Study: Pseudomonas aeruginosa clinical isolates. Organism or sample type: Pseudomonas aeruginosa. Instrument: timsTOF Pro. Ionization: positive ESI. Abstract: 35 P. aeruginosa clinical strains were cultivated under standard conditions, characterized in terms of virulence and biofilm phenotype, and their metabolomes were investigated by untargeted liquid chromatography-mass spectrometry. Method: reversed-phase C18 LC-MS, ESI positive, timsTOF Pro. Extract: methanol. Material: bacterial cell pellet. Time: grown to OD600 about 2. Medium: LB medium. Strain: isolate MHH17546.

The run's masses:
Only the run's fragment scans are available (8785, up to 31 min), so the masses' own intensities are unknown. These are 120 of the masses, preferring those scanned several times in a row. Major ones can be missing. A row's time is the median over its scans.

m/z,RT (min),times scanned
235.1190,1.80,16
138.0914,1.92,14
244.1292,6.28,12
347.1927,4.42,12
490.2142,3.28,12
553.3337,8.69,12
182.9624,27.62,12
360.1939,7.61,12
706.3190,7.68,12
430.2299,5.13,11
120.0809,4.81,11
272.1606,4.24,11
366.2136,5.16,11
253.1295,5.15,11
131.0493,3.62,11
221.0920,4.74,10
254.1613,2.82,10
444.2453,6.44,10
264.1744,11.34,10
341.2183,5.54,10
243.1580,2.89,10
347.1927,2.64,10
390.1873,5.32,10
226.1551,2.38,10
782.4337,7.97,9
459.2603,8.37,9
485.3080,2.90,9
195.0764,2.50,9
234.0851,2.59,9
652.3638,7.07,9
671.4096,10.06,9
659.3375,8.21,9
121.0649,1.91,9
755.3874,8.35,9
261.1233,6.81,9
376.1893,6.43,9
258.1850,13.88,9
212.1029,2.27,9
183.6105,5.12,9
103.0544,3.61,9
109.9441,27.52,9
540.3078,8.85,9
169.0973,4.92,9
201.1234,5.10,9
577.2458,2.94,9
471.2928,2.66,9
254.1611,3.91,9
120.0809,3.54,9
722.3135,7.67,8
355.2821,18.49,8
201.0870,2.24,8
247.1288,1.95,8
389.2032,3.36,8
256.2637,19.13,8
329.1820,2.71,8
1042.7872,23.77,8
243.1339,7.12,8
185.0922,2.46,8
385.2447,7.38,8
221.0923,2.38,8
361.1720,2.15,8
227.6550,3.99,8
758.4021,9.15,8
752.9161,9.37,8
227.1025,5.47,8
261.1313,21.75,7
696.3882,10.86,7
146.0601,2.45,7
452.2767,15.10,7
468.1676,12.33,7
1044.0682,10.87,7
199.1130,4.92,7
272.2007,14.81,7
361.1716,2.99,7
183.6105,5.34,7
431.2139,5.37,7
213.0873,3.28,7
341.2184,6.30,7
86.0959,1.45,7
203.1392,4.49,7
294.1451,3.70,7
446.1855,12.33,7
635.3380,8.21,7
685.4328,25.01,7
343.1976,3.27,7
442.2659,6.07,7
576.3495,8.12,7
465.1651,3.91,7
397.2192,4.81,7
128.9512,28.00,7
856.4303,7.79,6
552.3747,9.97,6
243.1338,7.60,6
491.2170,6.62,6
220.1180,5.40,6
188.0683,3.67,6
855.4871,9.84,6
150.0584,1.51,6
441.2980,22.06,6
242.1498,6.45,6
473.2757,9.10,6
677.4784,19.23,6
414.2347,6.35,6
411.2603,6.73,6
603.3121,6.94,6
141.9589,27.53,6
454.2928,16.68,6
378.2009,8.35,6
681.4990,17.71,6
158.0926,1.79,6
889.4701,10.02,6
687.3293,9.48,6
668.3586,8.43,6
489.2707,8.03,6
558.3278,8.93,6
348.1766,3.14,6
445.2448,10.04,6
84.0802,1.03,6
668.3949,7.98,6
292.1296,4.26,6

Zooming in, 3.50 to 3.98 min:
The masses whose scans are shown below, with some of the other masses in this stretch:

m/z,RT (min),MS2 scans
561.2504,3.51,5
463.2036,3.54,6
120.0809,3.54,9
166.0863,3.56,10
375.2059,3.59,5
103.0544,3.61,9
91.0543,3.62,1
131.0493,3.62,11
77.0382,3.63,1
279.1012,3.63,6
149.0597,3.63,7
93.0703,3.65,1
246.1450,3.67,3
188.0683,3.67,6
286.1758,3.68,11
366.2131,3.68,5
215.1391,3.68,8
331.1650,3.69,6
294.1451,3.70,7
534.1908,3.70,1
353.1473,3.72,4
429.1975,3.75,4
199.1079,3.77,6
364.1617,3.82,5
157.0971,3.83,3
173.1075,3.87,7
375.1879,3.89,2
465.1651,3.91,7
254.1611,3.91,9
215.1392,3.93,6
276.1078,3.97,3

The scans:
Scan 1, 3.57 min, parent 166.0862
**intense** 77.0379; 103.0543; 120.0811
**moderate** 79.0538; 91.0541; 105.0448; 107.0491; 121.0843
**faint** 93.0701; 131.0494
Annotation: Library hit: Phenylalanine; C9H11NO2; [M+H]+; NC(Cc1ccccc1)C(=O)O. Stereochemistry is not determined. Compound class: Carboxylic acids and derivatives.
Fragment ions:
77.0379 C6H5+ phenyl
79.0538 C6H7+ (*c1ccccc1)
91.0541 C7H7+ benzyl/tropylium
93.0701 C7H9+ (*Cc1ccccc1)
103.0543 C8H7+ (CH5NO2 lost)
107.0491 C7H7O+ (C2H5NO lost)
120.0811 C8H10N+ phenylalanine immonium

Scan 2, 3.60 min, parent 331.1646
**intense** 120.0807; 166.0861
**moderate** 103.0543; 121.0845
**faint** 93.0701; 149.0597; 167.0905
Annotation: Composition C18H23N2O4+; not identified further. Class: Carboxylic acids and derivatives.
Fragment ions:
103.0543 C8H7+
120.0807 C8H10N+
166.0861 C9H12NO2+ (C9H11NO2 lost)

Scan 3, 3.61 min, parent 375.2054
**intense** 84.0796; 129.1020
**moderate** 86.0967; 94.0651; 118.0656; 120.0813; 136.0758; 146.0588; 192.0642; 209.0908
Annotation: Likely formula C16H30N4O4S ([M+H]+, ion C16H31N4O4S+).
Fragment ions:
86.0967 C5H12N+
94.0651 C6H8N+
118.0656 C8H8N+
120.0813 C8H10N+
129.1020 C6H13N2O+
136.0758 C8H10NO+
146.0588 C7H6N4+•
192.0642 C8H8N4O2+•

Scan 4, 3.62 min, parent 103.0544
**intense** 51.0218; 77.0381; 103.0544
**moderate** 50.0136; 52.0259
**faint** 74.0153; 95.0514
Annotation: Composition C8H7+; not identified further.
Fragment ions:
77.0381 C6H5+ (C2H2 lost)
103.0544 precursor

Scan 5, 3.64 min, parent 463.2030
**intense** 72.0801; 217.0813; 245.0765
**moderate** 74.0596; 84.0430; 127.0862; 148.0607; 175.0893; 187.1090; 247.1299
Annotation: Likely formula C18H30N4O10 ([M+H]+, ion C18H31N4O10+). Class: Polypeptides.
Fragment ions:
72.0801 C4H10N+
74.0596 C3H8NO+
127.0862 C6H11N2O+
148.0607 C5H10NO4+
217.0813 C8H13N2O5+
245.0765 C9H13N2O6+
247.1299 C10H19N2O5+

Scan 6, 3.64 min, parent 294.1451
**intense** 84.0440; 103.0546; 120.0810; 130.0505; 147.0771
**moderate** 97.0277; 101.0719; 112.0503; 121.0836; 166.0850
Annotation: [M+H]+ of C14H19N3O4; a weak lead is Phe-Gln, NC(=O)CCC(NC(=O)C(N)Cc1ccccc1)C(=O)O or something close to it. Class: Carboxylic acids and derivatives.
Fragment ions:
84.0440 C4H6NO+
97.0277 C5H5O2+ (C9H15N3O2 lost)
101.0719 C4H9N2O+ (C10H11NO3 lost)
103.0546 C8H7+ (C6H13N3O4 lost)
112.0503 C4H6N3O+ (C10H14O3 lost)
120.0810 C8H10N+ (C6H10N2O4 lost)
130.0505 C5H8NO3+ (C9H12N2O lost)
147.0771 C5H11N2O3+ (C9H9NO lost)

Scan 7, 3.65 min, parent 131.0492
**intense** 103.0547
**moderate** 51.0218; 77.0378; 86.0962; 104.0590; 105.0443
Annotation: Precursor loses CO to 103.0547. Low-mass fragments fit 103.0547 C8H7+. No confident formula. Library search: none.

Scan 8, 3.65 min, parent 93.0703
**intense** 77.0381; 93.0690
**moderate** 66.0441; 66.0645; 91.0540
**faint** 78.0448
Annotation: Composition C7H9+; not identified further.
Fragment ions:
77.0381 C6H5+ (CH4 lost)
93.0690 precursor

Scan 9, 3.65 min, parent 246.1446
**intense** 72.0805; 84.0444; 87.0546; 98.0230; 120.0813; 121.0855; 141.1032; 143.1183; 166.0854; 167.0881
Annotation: Likely formula C10H19N3O4 ([M+H]+, ion C10H20N3O4+). Class: Carboxylic acids and derivatives.
Fragment ions:
72.0805 C4H10N+ (C6H10N2O4 lost)
84.0444 C4H6NO+ (C6H14N2O3 lost)
87.0546 C3H7N2O+ (C7H13NO3 lost)
98.0230 C4H4NO2+ (C6H16N2O2 lost)
120.0813 C8H10N+
121.0855 C5H13O3+ (C5H7N3O lost)
141.1032 C7H13N2O+ (C3H7NO3 lost)
143.1183 C7H15N2O+ (C3H5NO3 lost)
166.0854 C9H12NO2+

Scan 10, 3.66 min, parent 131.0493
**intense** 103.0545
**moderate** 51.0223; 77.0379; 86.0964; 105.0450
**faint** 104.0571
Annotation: Precursor loses CO to 103.0545. Low-mass fragments fit 103.0545 C8H7+, 77.0379 C6H5+. No confident formula. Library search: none.

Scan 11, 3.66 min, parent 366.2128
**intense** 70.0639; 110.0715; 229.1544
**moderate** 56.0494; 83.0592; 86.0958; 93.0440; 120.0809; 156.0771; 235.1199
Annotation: Likely formula C17H27N5O4 ([M+H]+, ion C17H28N5O4+).
Fragment ions:
56.0494 C3H6N+
86.0958 C5H12N+
93.0440 C5H5N2+
110.0715 C5H8N3+
120.0809 C8H10N+
156.0771 C6H10N3O2+
229.1544 C11H21N2O3+ (C6H7N3O lost)
235.1199 C11H15N4O2+ (C6H13NO2 lost)

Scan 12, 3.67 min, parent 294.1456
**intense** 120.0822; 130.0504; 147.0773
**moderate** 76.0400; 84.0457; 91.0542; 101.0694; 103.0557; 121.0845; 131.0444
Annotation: Composition C14H20N3O4+; not identified further. This scan alone may not settle the call.

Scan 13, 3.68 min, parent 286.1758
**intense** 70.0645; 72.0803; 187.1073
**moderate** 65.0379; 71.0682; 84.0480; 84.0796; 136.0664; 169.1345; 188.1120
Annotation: Likely formula C13H23N3O4 ([M+H]+, ion C13H24N3O4+). This scan alone may not settle the call.
Fragment ions:
65.0379 C5H5+
70.0645 C4H8N+
72.0803 C4H10N+
169.1345 C9H17N2O+ (C4H7NO3 lost)
187.1073 C8H15N2O3+ (C5H9NO lost)
Ranked candidates for C13H23N3O4 [M+H]+:
Val-Pro-Ala, CC(NC(=O)C1CCCN1C(=O)C(N)C(C)C)C(=O)O 28%
COC(=O)CNC(=O)C1CCCN1C(=O)C(N)C(C)C (in silico) 4%
not listed 68%

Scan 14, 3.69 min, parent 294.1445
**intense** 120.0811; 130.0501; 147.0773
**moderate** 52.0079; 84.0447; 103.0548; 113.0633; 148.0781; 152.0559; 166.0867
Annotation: Likely Phe-Gln, NC(=O)CCC(NC(=O)C(N)Cc1ccccc1)C(=O)O or a close isomer (C14H19N3O4, [M+H]+). Class: Carboxylic acids and derivatives.
Fragment ions:
84.0447 C4H6NO+
103.0548 C8H7+ (C6H13N3O4 lost)
120.0811 C8H10N+ (C6H10N2O4 lost)
130.0501 C5H8NO3+ (C9H12N2O lost)
147.0773 C5H11N2O3+ (C9H9NO lost)
166.0867 C9H12NO2+ (C5H8N2O2 lost)

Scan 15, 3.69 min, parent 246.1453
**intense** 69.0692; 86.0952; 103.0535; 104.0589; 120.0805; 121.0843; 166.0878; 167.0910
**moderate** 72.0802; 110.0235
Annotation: Likely formula C10H19N3O4 ([M+H]+, ion C10H20N3O4+). This scan alone may not settle the call.
Fragment ions:
69.0692 C5H9+ (C5H11N3O4 lost)
72.0802 C4H10N+ (C6H10N2O4 lost)
103.0535 C8H7+
110.0235 C5H4NO2+
120.0805 C8H10N+

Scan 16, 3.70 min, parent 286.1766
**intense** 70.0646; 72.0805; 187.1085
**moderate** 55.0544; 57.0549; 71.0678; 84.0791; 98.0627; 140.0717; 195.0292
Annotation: Likely formula C13H23N3O4 ([M+H]+, ion C13H24N3O4+). This scan alone may not settle the call.
Fragment ions:
55.0544 C4H7+
70.0646 C4H8N+
72.0805 C4H10N+
187.1085 C8H15N2O3+ (C5H9NO lost)
Ranked candidates for C13H23N3O4 [M+H]+:
Val-Pro-Ala, CC(NC(=O)C1CCCN1C(=O)C(N)C(C)C)C(=O)O 28%
COC(=O)CNC(=O)C1CCCN1C(=O)C(N)C(C)C (in silico) 4%
not listed 68%

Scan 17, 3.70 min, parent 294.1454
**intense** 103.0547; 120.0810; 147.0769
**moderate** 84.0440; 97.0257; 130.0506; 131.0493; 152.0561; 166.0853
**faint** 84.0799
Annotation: Likely Phe-Gln, NC(=O)CCC(NC(=O)C(N)Cc1ccccc1)C(=O)O or a close isomer (C14H19N3O4, [M+H]+). Class: Carboxylic acids and derivatives.
Fragment ions:
84.0440 C4H6NO+
84.0799 C5H10N+
103.0547 C8H7+ (C6H13N3O4 lost)
120.0810 C8H10N+ (C6H10N2O4 lost)
130.0506 C5H8NO3+ (C9H12N2O lost)
131.0493 C9H7O+ (C5H13N3O3 lost)
147.0769 C5H11N2O3+ (C9H9NO lost)
166.0853 C9H12NO2+ (C5H8N2O2 lost)

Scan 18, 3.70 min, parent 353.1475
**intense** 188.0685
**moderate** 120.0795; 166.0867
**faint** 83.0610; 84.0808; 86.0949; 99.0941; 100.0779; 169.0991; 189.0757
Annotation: Best ion formula, uncertain: C18H22N2NaO4+.
Fragment ions:
84.0808 C5H10N+
166.0867 C9H12NO2+ (C9H10NNaO2 lost)
188.0685 C9H11NNaO2+ (C9H11NO2 lost)

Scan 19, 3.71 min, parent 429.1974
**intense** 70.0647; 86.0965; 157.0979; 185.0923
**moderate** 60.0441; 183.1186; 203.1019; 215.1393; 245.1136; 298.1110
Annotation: Best ion formula, uncertain: C18H29N4O8+.
Fragment ions:
60.0441 C2H6NO+
70.0647 C4H8N+
86.0965 C5H12N+
157.0979 C7H13N2O2+
185.0923 C8H13N2O3+
203.1019 C8H15N2O4+
215.1393 C10H19N2O3+
245.1136 C10H17N2O5+ (C8H12N2O3 lost)

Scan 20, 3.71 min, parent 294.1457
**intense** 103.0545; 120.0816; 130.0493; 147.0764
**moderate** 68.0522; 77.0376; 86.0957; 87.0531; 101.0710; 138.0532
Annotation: Likely Phe-Gln, NC(=O)CCC(NC(=O)C(N)Cc1ccccc1)C(=O)O or a close isomer (C14H19N3O4, [M+H]+). Class: Carboxylic acids and derivatives. This scan alone may not settle the call.
Fragment ions:
77.0376 C6H5+
86.0957 C5H12N+
101.0710 C4H9N2O+ (C10H11NO3 lost)
103.0545 C8H7+ (C6H13N3O4 lost)
120.0816 C8H10N+ (C6H10N2O4 lost)
130.0493 C5H8NO3+ (C9H12N2O lost)
147.0764 C5H11N2O3+ (C9H9NO lost)
Ranked candidates for C14H19N3O4 [M+H]+:
Phe-Gln, NC(=O)CCC(NC(=O)C(N)Cc1ccccc1)C(=O)O 42%
NC(=O)C(Cc1ccccc1)NC(=O)CCC(N)C(=O)O 3%
not listed 55%

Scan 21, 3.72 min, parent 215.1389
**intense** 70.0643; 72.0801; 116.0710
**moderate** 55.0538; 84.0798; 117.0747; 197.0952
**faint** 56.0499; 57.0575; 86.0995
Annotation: Likely Valylproline, CC(C)C(N)C(=O)N1CCCC1C(=O)O or a close isomer (C10H18N2O3, [M+H]+). Class: Carboxylic acids and derivatives. This scan alone may not settle the call.
Fragment ions:
55.0538 C4H7+ (C6H12N2O3 lost)
56.0499 C3H6N+ (C7H13NO3 lost)
70.0643 C4H8N+ (C6H11NO3 lost)
72.0801 C4H10N+ (C6H9NO3 lost)
84.0798 C5H10N+ (C5H9NO3 lost)
116.0710 C5H10NO2+ (C5H9NO lost)

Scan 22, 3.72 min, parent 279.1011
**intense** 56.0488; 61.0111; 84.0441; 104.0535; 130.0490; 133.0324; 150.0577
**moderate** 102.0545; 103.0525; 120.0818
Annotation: Likely gamma-Glutamylmethionine, CSCCC(NC(=O)CCC(N)C(=O)O)C(=O)O (C10H18N2O5S, [M+H]+). Class: Carboxylic acids and derivatives.
Fragment ions:
56.0488 C3H6N+
61.0111 C2H5S+
84.0441 C4H6NO+ (C6H13NO4S lost)
102.0545 C4H8NO2+ (*CCC(N)C(=O)O)
104.0535 C4H10NS+ (C6H9NO5 lost)
120.0818 C8H10N+
130.0490 C5H8NO3+ (*C(=O)CCC(N)C(=O)O)
133.0324 C5H9O2S+ (*C(CCSC)C(=O)O)
150.0577 C5H12NO2S+ (*NC(CCSC)C(=O)O)
Ranked candidates for C10H18N2O5S [M+H]+:
gamma-Glutamylmethionine, CSCCC(NC(=O)CCC(N)C(=O)O)C(=O)O 78%
not listed 22%

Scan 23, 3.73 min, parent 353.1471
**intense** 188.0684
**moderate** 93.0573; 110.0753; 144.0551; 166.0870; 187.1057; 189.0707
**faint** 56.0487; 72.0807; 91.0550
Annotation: Best ion formula, uncertain: C18H22N2NaO4+.
Fragment ions:
56.0487 C3H6N+
72.0807 C4H10N+
91.0550 C7H7+
166.0870 C9H12NO2+ (C9H10NNaO2 lost)
187.1057 C6H16N2NaO3+ (C12H6O lost)
188.0684 C9H11NNaO2+ (C9H11NO2 lost)

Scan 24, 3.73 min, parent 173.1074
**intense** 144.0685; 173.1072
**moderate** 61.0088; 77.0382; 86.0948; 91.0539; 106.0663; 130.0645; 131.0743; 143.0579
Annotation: Composition C11H13N2+; not identified further.

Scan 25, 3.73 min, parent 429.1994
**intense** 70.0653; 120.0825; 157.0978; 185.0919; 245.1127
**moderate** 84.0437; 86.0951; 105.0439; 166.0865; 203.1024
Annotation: Best ion formula, uncertain: C18H29N4O8+. This scan alone may not settle the call.
Fragment ions:
70.0653 C4H8N+
84.0437 C4H6NO+
105.0439 C6H5N2+
157.0978 C7H13N2O2+
166.0865 C9H12NO2+
185.0919 C8H13N2O3+
203.1024 C8H15N2O4+
245.1127 C10H17N2O5+ (C8H12N2O3 lost)

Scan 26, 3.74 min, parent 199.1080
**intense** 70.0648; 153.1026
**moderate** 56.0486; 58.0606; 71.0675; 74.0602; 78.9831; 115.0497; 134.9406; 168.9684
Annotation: Likely formula C9H14N2O3 ([M+H]+, ion C9H15N2O3+). Class: Carboxylic acids and derivatives.
Fragment ions:
56.0486 C3H6N+ (C6H9NO3 lost)
70.0648 C4H8N+ (C5H7NO3 lost)
74.0602 C3H8NO+ (C6H7NO2 lost)
115.0497 C4H7N2O2+ (C5H8O lost)
153.1026 C8H13N2O+ (CH2O2 lost)

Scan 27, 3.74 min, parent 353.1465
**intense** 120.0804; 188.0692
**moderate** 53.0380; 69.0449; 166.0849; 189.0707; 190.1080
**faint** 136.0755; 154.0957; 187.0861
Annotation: Best ion formula, uncertain: C18H22N2NaO4+.
Fragment ions:
53.0380 C4H5+
69.0449 C3H5N2+
120.0804 C8H10N+
136.0755 C8H10NO+
187.0861 C11H11N2O+ (C7H11NaO3 lost)
188.0692 C9H11NNaO2+ (C9H11NO2 lost)
190.1080 C8H16NO4+ (C10H6NNa lost)

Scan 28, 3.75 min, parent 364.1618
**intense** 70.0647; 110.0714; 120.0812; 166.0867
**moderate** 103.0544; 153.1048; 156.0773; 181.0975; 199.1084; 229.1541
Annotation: Likely formula C16H21N5O5 ([M+H]+, ion C16H22N5O5+). This scan alone may not settle the call.
Fragment ions:
70.0647 C4H8N+
103.0544 C8H7+
110.0714 C5H8N3+
120.0812 C8H10N+
156.0773 C6H10N3O2+
166.0867 C9H12NO2+ (C7H10N4O3 lost)
181.0975 C9H13N2O2+ (C7H9N3O3 lost)
199.1084 C9H15N2O3+ (C7H7N3O2 lost)
Ranked candidates for C16H21N5O5 [M+H]+:
O=C1CCC(C(=O)N2CCCC2C(=O)NC(Cc2cnc[nH]2)C(=O)O)N1 (in silico) 8%
C=C(NC(C)=O)C(=O)N1CCCC1C(=O)NC(Cc1cnc[nH]1)C(=O)O (in silico) 5%
not listed 87%

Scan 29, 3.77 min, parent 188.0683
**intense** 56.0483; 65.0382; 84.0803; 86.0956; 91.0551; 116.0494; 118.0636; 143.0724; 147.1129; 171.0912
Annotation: Best ion formula, uncertain: C9H11NNaO2+. This scan alone may not settle the call.

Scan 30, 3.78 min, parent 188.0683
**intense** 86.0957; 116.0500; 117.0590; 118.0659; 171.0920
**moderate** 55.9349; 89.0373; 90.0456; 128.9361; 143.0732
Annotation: Best ion formula, uncertain: C9H11NNaO2+. This scan alone may not settle the call.

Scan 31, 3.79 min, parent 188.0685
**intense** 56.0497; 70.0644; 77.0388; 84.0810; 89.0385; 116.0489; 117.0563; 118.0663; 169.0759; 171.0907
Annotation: Best ion formula, uncertain: C9H11NNaO2+. This scan alone may not settle the call.

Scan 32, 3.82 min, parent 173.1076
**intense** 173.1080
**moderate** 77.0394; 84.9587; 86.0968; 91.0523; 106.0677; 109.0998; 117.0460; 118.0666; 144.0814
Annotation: Best ion formula, uncertain: C11H13N2+.

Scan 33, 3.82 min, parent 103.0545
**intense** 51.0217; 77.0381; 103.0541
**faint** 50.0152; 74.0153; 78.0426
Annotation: Composition C8H7+; not identified further. This scan alone may not settle the call.
Fragment ions:
77.0381 C6H5+ (C2H2 lost)
103.0541 precursor

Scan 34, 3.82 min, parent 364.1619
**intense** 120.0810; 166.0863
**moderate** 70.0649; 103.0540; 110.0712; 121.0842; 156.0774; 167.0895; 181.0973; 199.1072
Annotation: Best ion formula, uncertain: C16H22N5O5+. This scan alone may not settle the call.
Fragment ions:
70.0649 C4H8N+
103.0540 C8H7+
110.0712 C5H8N3+
120.0810 C8H10N+
156.0774 C6H10N3O2+
166.0863 C9H12NO2+ (C7H10N4O3 lost)
181.0973 C9H13N2O2+ (C7H9N3O3 lost)
199.1072 C9H15N2O3+ (C7H7N3O2 lost)
Ranked candidates for C16H21N5O5 [M+H]+:
O=C1CCC(C(=O)N2CCCC2C(=O)NC(Cc2cnc[nH]2)C(=O)O)N1 (in silico) 7%
C=C(NC(C)=O)C(=O)N1CCCC1C(=O)NC(Cc1cnc[nH]1)C(=O)O (in silico) 5%
not listed 88%

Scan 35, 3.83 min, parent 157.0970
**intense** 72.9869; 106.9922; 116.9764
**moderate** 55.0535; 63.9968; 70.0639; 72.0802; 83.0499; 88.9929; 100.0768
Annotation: Best ion formula, uncertain: C7H13N2O2+. Some main peaks are unassigned, so the spectrum may be mixed.

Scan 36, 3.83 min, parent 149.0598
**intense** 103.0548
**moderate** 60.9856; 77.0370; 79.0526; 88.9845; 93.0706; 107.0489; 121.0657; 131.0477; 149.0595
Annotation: Likely formula C9H8O2 ([M+H]+, ion C9H9O2+).
Fragment ions:
93.0706 C7H9+ (C2O2 lost)
103.0548 C8H7+ (CH2O2 lost)
107.0489 C7H7O+ (C2H2O lost)
121.0657 C8H9O+ (CO lost)
149.0595 precursor
Ranked candidates for C9H8O2 [M+H]+:
3-Isochromanone, O=C1Cc2ccccc2CO1 10%
Cinnamic acid, O=C(O)C=Cc1ccccc1 4%
not listed 86%

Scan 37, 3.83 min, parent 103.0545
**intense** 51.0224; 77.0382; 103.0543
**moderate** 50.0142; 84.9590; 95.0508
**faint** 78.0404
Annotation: Composition C8H7+; not identified further. This scan alone may not settle the call.
Fragment ions:
50.0142 C4H2+•
51.0224 C4H3+ (C4H4 lost)
77.0382 C6H5+ (C2H2 lost)
103.0543 precursor

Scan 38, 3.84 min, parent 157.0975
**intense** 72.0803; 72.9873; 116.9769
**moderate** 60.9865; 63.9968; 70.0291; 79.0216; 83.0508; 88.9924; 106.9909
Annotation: Best ion formula, uncertain: C7H13N2O2+. Some main peaks are unassigned, so the spectrum may be mixed.

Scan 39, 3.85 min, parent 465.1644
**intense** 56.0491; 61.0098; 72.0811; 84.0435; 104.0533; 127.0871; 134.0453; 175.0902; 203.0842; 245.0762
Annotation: Likely formula C17H28N4O9S ([M+H]+, ion C17H29N4O9S+). Class: Polypeptides.
Fragment ions:
56.0491 C3H6N+
61.0098 C2H5S+
72.0811 C4H10N+
84.0435 C4H6NO+
104.0533 C4H10NS+
127.0871 C6H11N2O+
134.0453 C4H8NO4+
175.0902 C7H15N2OS+
203.0842 C8H15N2O2S+
245.0762 C9H13N2O6+
Ranked candidates for C17H28N4O9S [M+H]+:
CSCCC(NC(=O)C(C)N)C(=O)NC(CCC(=O)O)C(=O)NC(CC(=O)O)C(=O)O (in silico) 17%
not listed 83%

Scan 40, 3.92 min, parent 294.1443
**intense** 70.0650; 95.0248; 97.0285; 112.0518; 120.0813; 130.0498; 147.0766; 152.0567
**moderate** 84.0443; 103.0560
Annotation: Likely formula C14H19N3O4 ([M+H]+, ion C14H20N3O4+). Class: Carboxylic acids and derivatives.
Fragment ions:
70.0650 C4H8N+
84.0443 C4H6NO+
95.0248 C4H3N2O+ (C10H17NO3 lost)
97.0285 C5H5O2+ (C9H15N3O2 lost)
120.0813 C8H10N+ (C6H10N2O4 lost)
130.0498 C5H8NO3+ (C9H12N2O lost)
147.0766 C5H11N2O3+ (C9H9NO lost)
Ranked candidates for C14H19N3O4 [M+H]+:
Phe-Gln, NC(=O)CCC(NC(=O)C(N)Cc1ccccc1)C(=O)O 22%
not listed 78%

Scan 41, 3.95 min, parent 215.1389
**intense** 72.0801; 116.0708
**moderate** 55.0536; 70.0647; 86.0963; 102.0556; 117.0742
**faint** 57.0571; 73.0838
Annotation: [M+H]+, C10H18N2O3, O=C(C(N)C(C)C)N1CCCC1C(=O)O, Valylproline [level 2]. (Organic acids and derivatives / Carboxylic acids and derivatives).
Fragment ions:
55.0536 C4H7+ (C6H12N2O3 lost)
70.0647 C4H8N+ pyrrolinium (proline/pyrrolidine immonium)
72.0801 C4H10N+ valine immonium
86.0963 C5H12N+ (C5H7NO3 lost)
116.0708 C5H10NO2+ (*N1CCCC1C(=O)O)

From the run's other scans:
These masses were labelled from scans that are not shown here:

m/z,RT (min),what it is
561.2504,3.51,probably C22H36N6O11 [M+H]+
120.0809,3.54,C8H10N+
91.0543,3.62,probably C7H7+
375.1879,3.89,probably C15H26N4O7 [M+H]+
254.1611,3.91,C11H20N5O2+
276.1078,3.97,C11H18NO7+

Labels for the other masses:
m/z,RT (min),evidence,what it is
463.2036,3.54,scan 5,probably C18H30N4O10 [M+H]+
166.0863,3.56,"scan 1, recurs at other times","putatively Phenylalanine, C9H11NO2 [M+H]+ (perhaps background, or a peak's tail)"
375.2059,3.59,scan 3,probably C16H30N4O4S [M+H]+
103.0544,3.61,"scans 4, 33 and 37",C8H7+
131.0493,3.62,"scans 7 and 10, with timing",probably [M+H-H2O]+ of the molecule that gives 149.0597 (C9H8O2)
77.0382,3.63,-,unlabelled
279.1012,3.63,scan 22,"likely gamma-Glutamylmethionine, C10H18N2O5S [M+H]+"
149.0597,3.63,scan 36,probably C9H8O2 [M+H]+
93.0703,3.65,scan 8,C7H9+
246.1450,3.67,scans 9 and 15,probably C10H19N3O4 [M+H]+
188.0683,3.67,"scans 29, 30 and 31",tentatively C9H11NNaO2+
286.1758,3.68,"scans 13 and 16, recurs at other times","probably C13H23N3O4 [M+H]+ (perhaps background, or a peak's tail)"
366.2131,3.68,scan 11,probably C17H27N5O4 [M+H]+
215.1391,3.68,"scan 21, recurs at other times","likely Valylproline or an isomer, C10H18N2O3 [M+H]+ (perhaps background, or a peak's tail)"
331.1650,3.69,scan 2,C18H23N2O4+
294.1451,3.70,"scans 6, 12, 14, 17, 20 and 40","likely Phe-Gln or an isomer, C14H19N3O4 [M+H]+"
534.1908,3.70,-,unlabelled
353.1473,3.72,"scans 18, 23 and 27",tentatively C18H22N2NaO4+
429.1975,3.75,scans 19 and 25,tentatively C18H29N4O8+
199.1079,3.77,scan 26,probably C9H14N2O3 [M+H]+
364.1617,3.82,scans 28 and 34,probably C16H21N5O5 [M+H]+
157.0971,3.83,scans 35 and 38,tentatively C7H13N2O2+ (the spectrum may be mixed)
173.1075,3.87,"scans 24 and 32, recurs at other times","probably C11H13N2+ (perhaps background, or a peak's tail)"
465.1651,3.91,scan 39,probably C17H28N4O9S [M+H]+
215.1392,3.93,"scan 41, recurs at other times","putatively Valylproline, C10H18N2O3 [M+H]+ (perhaps background, or a peak's tail)"

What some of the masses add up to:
- At 3.63 min, 2 masses probably come from one molecule, C9H8O2: 149.0597 [M+H]+ and 131.0493 [M+H-H2O]+.